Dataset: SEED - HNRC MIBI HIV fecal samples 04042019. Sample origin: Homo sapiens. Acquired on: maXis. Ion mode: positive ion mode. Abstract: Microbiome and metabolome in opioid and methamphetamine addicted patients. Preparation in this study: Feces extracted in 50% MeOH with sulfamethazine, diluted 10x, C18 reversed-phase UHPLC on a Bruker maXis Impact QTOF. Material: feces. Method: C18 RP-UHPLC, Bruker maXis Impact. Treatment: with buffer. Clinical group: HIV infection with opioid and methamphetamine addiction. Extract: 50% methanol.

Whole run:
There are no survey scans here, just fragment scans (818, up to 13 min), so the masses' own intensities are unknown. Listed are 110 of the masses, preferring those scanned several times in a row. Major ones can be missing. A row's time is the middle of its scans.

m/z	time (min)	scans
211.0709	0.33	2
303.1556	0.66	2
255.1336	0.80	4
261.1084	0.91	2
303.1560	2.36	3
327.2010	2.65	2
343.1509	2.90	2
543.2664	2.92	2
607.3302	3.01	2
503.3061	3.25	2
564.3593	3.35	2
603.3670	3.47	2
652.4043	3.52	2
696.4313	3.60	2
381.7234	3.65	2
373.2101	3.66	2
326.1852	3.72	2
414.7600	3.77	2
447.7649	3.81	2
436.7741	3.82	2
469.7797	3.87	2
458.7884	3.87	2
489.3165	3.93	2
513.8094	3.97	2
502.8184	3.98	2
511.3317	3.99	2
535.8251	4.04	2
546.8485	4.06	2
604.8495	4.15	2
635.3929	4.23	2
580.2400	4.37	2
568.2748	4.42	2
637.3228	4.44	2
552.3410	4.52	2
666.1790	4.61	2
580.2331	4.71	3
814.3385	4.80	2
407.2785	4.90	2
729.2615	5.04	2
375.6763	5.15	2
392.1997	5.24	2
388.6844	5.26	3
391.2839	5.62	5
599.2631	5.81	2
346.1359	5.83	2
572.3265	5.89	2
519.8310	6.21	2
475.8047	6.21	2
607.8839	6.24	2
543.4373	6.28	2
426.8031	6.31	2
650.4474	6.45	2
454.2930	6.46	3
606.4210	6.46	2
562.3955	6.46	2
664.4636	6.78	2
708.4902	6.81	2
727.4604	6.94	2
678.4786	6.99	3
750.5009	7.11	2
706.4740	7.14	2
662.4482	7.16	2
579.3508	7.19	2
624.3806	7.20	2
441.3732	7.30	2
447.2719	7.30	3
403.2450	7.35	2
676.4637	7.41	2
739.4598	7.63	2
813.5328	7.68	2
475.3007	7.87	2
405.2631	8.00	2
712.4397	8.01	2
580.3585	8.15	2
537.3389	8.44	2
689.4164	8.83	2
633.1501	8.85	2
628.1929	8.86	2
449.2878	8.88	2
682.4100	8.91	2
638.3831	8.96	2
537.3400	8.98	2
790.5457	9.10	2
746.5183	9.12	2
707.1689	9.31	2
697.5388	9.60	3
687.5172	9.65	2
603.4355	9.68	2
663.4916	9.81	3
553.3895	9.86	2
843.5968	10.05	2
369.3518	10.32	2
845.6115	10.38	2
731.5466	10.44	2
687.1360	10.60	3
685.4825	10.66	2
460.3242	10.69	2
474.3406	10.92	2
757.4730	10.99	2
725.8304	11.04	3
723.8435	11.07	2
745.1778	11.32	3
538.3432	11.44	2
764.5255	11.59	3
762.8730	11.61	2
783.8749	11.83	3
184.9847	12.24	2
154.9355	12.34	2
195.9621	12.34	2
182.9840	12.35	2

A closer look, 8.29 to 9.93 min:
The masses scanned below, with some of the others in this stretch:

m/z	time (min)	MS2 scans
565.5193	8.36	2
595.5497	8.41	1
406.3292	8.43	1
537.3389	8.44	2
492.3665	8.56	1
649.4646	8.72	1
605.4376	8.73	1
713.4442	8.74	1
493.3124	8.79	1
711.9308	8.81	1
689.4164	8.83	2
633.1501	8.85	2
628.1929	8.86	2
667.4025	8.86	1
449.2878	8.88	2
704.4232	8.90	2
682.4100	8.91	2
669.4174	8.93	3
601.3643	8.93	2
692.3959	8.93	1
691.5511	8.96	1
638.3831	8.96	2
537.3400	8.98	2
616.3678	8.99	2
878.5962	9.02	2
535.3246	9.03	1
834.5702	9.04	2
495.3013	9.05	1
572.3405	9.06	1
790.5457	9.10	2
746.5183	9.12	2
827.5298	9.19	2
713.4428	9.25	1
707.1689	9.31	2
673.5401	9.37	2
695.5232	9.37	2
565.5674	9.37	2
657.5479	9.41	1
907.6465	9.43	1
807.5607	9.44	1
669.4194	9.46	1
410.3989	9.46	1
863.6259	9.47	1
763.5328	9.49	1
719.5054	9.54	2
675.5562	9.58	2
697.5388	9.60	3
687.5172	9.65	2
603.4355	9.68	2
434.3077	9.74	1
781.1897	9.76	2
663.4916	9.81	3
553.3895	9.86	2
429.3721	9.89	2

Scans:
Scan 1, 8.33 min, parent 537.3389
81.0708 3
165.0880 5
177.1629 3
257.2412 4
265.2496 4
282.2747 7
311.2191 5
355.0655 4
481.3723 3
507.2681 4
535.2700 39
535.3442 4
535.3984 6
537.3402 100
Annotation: The ion is C28H50NaO8+. Another ion of the same compound would help confirm this.

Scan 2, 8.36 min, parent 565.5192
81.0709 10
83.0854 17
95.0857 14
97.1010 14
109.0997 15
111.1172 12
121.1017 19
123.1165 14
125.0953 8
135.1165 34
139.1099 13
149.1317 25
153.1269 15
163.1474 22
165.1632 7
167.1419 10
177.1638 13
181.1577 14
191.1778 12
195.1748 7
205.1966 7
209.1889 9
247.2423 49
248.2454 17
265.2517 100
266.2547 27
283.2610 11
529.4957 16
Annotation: The ion is C36H69O4+. Estimated probability 1.00. Class: Fatty Acyls.
Peak assignments:
  83.0854 C6H11+
  95.0857 C7H11+
  97.1010 C7H13+
  111.1172 C8H15+
  121.1017 C9H13+
  123.1165 C9H15+
  125.0953 C8H13O+
  135.1165 C10H15+
  149.1317 C11H17+
  153.1269 C10H17O+
  163.1474 C12H19+
  165.1632 C12H21+
  167.1419 C11H19O+
  177.1638 C13H21+
  181.1577 C12H21O+
  191.1778 C14H23+
  209.1889 C14H25O+
  247.2423 C18H31+
  265.2517 C18H33O+
  283.2610 C18H35O2+
  529.4957 C36H65O2+ (loss of 2 H2O)

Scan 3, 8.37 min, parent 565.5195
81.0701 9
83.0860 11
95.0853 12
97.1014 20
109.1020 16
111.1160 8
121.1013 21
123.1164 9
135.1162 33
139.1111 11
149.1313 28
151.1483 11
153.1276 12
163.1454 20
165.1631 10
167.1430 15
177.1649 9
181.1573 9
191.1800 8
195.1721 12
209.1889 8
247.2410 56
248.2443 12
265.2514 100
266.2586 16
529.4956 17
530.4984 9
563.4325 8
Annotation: The ion is C36H69O4+. Estimated probability 1.00. Class: Fatty Acyls.
Peak assignments:
  81.0701 C6H9+
  83.0860 C6H11+
  95.0853 C7H11+
  97.1014 C7H13+
  111.1160 C8H15+
  121.1013 C9H13+
  123.1164 C9H15+
  135.1162 C10H15+
  139.1111 C9H15O+
  149.1313 C11H17+
  151.1483 C11H19+
  153.1276 C10H17O+
  165.1631 C12H21+
  167.1430 C11H19O+
  181.1573 C12H21O+
  209.1889 C14H25O+
  247.2410 C18H31+
  265.2514 C18H33O+
  529.4956 C36H65O2+ (loss of 2 H2O)

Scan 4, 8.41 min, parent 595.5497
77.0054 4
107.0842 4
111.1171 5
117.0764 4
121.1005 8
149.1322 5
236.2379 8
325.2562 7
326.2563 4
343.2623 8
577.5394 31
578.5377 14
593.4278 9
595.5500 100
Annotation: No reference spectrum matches. No confident formula. Neutral losses: H2O to 577.5394. By mass alone: 149.1322 C11H17+, 121.1005 C9H13+, 111.1171 C8H15+.

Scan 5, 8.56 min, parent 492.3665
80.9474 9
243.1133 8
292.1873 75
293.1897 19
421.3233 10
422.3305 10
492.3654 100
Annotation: C27H51NNaO5+; most likely C27H51NO5 as [M+Na]+. No structure assigned. Estimated probability 0.88. Class: Carboxylic acids and derivatives. Another ion of the same compound would help confirm this.
Peak assignments:
  292.1873 C15H27NNaO3+
  492.3654 C27H51NNaO5+ (precursor)

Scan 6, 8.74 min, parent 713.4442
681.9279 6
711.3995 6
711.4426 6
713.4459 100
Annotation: Best ion formula, uncertain: C36H66NaO12+. Another ion of the same compound would help confirm this.

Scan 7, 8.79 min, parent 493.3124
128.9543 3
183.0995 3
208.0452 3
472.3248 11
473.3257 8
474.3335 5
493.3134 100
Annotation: Best ion formula, uncertain: C26H46NaO7+. Another ion of the same compound would help confirm this.

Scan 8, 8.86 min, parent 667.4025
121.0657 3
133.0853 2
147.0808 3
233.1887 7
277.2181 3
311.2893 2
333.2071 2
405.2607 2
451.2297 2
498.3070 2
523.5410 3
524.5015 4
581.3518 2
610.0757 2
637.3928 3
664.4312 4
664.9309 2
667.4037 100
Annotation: Best ion formula, uncertain: C34H60NaO11+. Another ion of the same compound would help confirm this.

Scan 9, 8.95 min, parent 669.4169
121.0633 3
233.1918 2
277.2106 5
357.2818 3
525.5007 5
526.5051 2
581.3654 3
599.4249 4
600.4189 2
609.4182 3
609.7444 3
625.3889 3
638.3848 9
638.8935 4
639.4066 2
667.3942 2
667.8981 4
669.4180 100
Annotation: Best ion formula, uncertain: C34H62NaO11+. Another ion of the same compound would help confirm this.

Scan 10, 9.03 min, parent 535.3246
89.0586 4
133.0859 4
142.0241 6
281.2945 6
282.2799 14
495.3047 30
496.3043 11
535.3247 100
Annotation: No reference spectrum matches. No confident formula. By mass alone: 133.0859 C6H13O3+, 89.0586 C4H9O2+.

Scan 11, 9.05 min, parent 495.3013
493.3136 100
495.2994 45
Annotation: Best ion formula, uncertain: C33H39N2O2+. A better scan would help confirm this. Much of the strong signal is not assigned to this ion.

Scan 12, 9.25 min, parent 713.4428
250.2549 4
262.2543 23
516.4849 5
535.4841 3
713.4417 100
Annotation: Best ion formula, uncertain: C36H66NaO12+. Another ion of the same compound would help confirm this.

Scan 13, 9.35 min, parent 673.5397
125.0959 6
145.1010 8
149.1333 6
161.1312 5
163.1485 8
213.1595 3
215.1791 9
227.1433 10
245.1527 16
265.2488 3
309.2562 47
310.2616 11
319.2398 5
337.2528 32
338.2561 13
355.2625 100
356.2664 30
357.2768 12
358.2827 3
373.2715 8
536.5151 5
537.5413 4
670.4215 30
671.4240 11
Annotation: C42H73O6+; most likely C42H72O6 as [M+H]+. No structure assigned. Estimated probability 0.94. Class: Steroids and steroid derivatives.
Peak assignments:
  125.0959 C8H13O+
  145.1010 C11H13+
  161.1312 C12H17+
  163.1485 C12H19+
  215.1791 C16H23+
  227.1433 C16H19O+
  245.1527 C16H21O2+
  309.2562 C23H33+
  319.2398 C24H31+
  337.2528 C24H33O+
  355.2625 C24H35O2+
  357.2768 C24H37O2+
  373.2715 C24H37O3+
Candidates for C42H72O6 [M+H]+, with the chance of each:
  CCCCCCC(O)CCCCCCCCCCC(=O)OC1CCC2(C)C(CCC3C2CC(=O)C2(C)C(C(C)CCC(=O)O)CCC32)C1 (in silico): 0.09
  CCCCCCCCC=CCCCCCCCC(=O)OC1CCC2(C)C(C1)CC(O)C1C2CC(O)C2(C)C(C(C)CCC(=O)O)CCC12: 0.07
  other: 0.84

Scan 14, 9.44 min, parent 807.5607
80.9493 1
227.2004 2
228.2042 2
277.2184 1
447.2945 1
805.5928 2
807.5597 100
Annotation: The ion is C44H80NaO11+. Another ion of the same compound would help confirm this.

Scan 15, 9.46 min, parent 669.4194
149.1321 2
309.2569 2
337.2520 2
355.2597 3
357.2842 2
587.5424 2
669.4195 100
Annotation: Best ion formula, uncertain: C34H62NaO11+. Another ion of the same compound would help confirm this. Estimated probability 0.51.
Peak assignments:
  149.1321 C11H17+
  309.2569 C23H33+
  337.2520 C24H33O+
  355.2597 C22H36NaO2+
  669.4195 C34H62NaO11+ (precursor)

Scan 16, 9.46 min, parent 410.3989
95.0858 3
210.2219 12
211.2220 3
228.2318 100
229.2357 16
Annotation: The ion is C26H52NO2+. Estimated probability 0.97. Class: Fatty Acyls.
Peak assignments:
  210.2219 C14H28N+
  228.2318 C14H30NO+ (loss of C12H22O)

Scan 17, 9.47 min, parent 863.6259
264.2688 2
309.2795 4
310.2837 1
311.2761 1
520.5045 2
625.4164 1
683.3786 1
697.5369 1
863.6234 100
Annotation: Best ion formula, uncertain: C46H88NO13+. What was isolated is the M+1 isotope of that ion.

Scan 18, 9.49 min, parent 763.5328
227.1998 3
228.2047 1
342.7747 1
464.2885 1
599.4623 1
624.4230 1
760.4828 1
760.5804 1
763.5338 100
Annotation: Best ion formula, uncertain: C42H76NaO10+.

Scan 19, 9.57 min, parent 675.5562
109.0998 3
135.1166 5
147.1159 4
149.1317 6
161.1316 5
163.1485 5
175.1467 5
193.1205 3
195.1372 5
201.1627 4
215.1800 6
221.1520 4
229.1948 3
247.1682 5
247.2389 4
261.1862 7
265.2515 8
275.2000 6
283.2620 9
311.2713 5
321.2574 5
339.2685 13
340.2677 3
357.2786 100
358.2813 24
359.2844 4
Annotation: The ion is C42H75O6+. Estimated probability 0.90. Class: Steroids and steroid derivatives.
Peak assignments:
  135.1166 C10H15+
  149.1317 C11H17+
  161.1316 C12H17+
  163.1485 C12H19+
  175.1467 C13H19+
  195.1372 C12H19O2+
  247.1682 C16H23O2+
  265.2515 C18H33O+
  275.2000 C18H27O2+
  283.2620 C18H35O2+
  311.2713 C23H35+
  321.2574 C24H33+
  339.2685 C24H35O+
  357.2786 C24H37O2+

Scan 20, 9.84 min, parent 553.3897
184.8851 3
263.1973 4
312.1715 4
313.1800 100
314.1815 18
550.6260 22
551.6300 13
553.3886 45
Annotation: Best ion formula, uncertain: C30H58NaO5S+. Estimated probability 0.71.
Peak assignments:
  313.1800 C15H30NaO3S+
  553.3886 C30H58NaO5S+ (precursor)
Candidates for C30H58O5S [M+Na]+, with the chance of each:
  Didodecyl 3,3'-sulphinylbispropionate, CCCCCCCCCCCCOC(=O)CC[S+]([O-])CCC(=O)OCCCCCCCCCCCC: 0.37
  other: 0.63

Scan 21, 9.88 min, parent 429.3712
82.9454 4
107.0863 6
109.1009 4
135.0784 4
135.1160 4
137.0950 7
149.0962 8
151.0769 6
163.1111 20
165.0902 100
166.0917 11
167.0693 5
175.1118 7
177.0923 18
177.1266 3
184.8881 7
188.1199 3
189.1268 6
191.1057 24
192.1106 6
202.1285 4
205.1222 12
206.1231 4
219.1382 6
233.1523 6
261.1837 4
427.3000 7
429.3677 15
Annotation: The ion is C29H49O2+. Estimated probability 0.98. Class: Prenol lipids.
Peak assignments:
  109.1009 C8H13+
  135.1160 C10H15+
  137.0950 C9H13O+
  149.0962 C10H13O+
  163.1111 C11H15O+
  165.0902 C10H13O2+
  175.1118 C12H15O+
  189.1268 C13H17O+
  191.1057 C12H15O2+
  205.1222 C13H17O2+
  219.1382 C14H19O2+
  233.1523 C15H21O2+ (loss of C14H28)
  429.3677 C29H49O2+ (precursor)
Candidates for C29H48O2 [M+H]+, with the chance of each:
  Cc1c(C)c2c(c(C)c1O)CCC(C)(C=CCC(C)CCCC(C)CCCC(C)C)O2: 0.26
  other: 0.74

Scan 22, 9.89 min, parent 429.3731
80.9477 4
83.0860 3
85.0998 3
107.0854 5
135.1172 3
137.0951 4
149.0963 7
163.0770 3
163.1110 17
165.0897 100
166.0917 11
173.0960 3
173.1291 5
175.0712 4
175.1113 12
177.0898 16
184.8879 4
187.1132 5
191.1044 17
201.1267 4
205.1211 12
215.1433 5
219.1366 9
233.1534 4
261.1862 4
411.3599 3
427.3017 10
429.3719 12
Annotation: The ion is C29H49O2+. Estimated probability 0.96. Class: Prenol lipids.
Peak assignments:
  107.0854 C8H11+
  149.0963 C10H13O+
  163.1110 C11H15O+
  165.0897 C10H13O2+
  175.1113 C12H15O+
  177.0898 C11H13O2+
  201.1267 C14H17O+
  205.1211 C13H17O2+
  215.1433 C15H19O+
  219.1366 C14H19O2+
  233.1534 C15H21O2+ (loss of C14H28)
  429.3719 C29H49O2+ (precursor)

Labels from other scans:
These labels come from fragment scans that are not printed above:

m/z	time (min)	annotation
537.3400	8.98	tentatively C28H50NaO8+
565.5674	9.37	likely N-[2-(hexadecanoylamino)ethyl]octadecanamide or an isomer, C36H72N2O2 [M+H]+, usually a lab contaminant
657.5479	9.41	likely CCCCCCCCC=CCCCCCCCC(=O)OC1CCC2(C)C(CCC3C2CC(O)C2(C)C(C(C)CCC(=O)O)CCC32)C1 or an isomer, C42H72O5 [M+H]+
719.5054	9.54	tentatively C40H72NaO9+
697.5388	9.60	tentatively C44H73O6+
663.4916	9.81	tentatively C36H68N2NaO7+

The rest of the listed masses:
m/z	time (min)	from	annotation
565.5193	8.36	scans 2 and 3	C36H69O4+
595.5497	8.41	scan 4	unlabelled
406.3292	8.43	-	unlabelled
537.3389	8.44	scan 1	probably C28H50NaO8+
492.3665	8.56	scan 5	probably C27H51NO5 [M+Na]+
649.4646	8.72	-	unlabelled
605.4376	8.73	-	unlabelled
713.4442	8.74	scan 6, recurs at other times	tentatively C36H66NaO12+ (perhaps background, or a peak's tail)
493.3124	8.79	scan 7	tentatively C26H46NaO7+
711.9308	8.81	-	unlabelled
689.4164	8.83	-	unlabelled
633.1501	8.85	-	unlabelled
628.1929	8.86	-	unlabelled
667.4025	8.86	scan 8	tentatively C34H60NaO11+
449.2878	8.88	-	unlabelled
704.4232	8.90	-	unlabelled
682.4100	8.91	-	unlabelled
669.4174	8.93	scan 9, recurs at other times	tentatively C34H62NaO11+ (perhaps background, or a peak's tail)
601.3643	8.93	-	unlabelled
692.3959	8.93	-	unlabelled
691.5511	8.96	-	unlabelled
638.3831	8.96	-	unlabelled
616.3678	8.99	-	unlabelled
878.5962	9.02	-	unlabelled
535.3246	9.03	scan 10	unlabelled
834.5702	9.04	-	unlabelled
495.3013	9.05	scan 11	tentatively C33H39N2O2+ (the spectrum may be mixed)
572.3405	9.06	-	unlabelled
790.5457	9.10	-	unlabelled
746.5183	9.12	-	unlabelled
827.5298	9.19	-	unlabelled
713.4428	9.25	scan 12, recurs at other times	tentatively C36H66NaO12+ (perhaps background, or a peak's tail)
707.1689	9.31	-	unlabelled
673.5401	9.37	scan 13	probably C42H72O6 [M+H]+
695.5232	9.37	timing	probably [M+Na]+ of the molecule that gives 673.5401 (C42H72O6)
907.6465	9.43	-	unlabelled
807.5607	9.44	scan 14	probably C44H80NaO11+
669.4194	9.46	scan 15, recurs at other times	tentatively C34H62NaO11+ (perhaps background, or a peak's tail)
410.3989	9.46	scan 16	C26H52NO2+
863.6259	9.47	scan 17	perhaps an isotope peak of C46H88NO13+
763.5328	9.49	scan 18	tentatively C42H76NaO10+
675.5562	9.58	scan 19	C42H75O6+
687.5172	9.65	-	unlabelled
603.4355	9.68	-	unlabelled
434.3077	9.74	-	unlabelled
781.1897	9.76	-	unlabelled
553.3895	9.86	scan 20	tentatively C30H58NaO5S+
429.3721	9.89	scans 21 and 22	C29H49O2+

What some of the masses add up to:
- At 9.37 min, 2 masses probably come from one molecule, C42H72O6: 673.5401 [M+H]+ and 695.5232 [M+Na]+.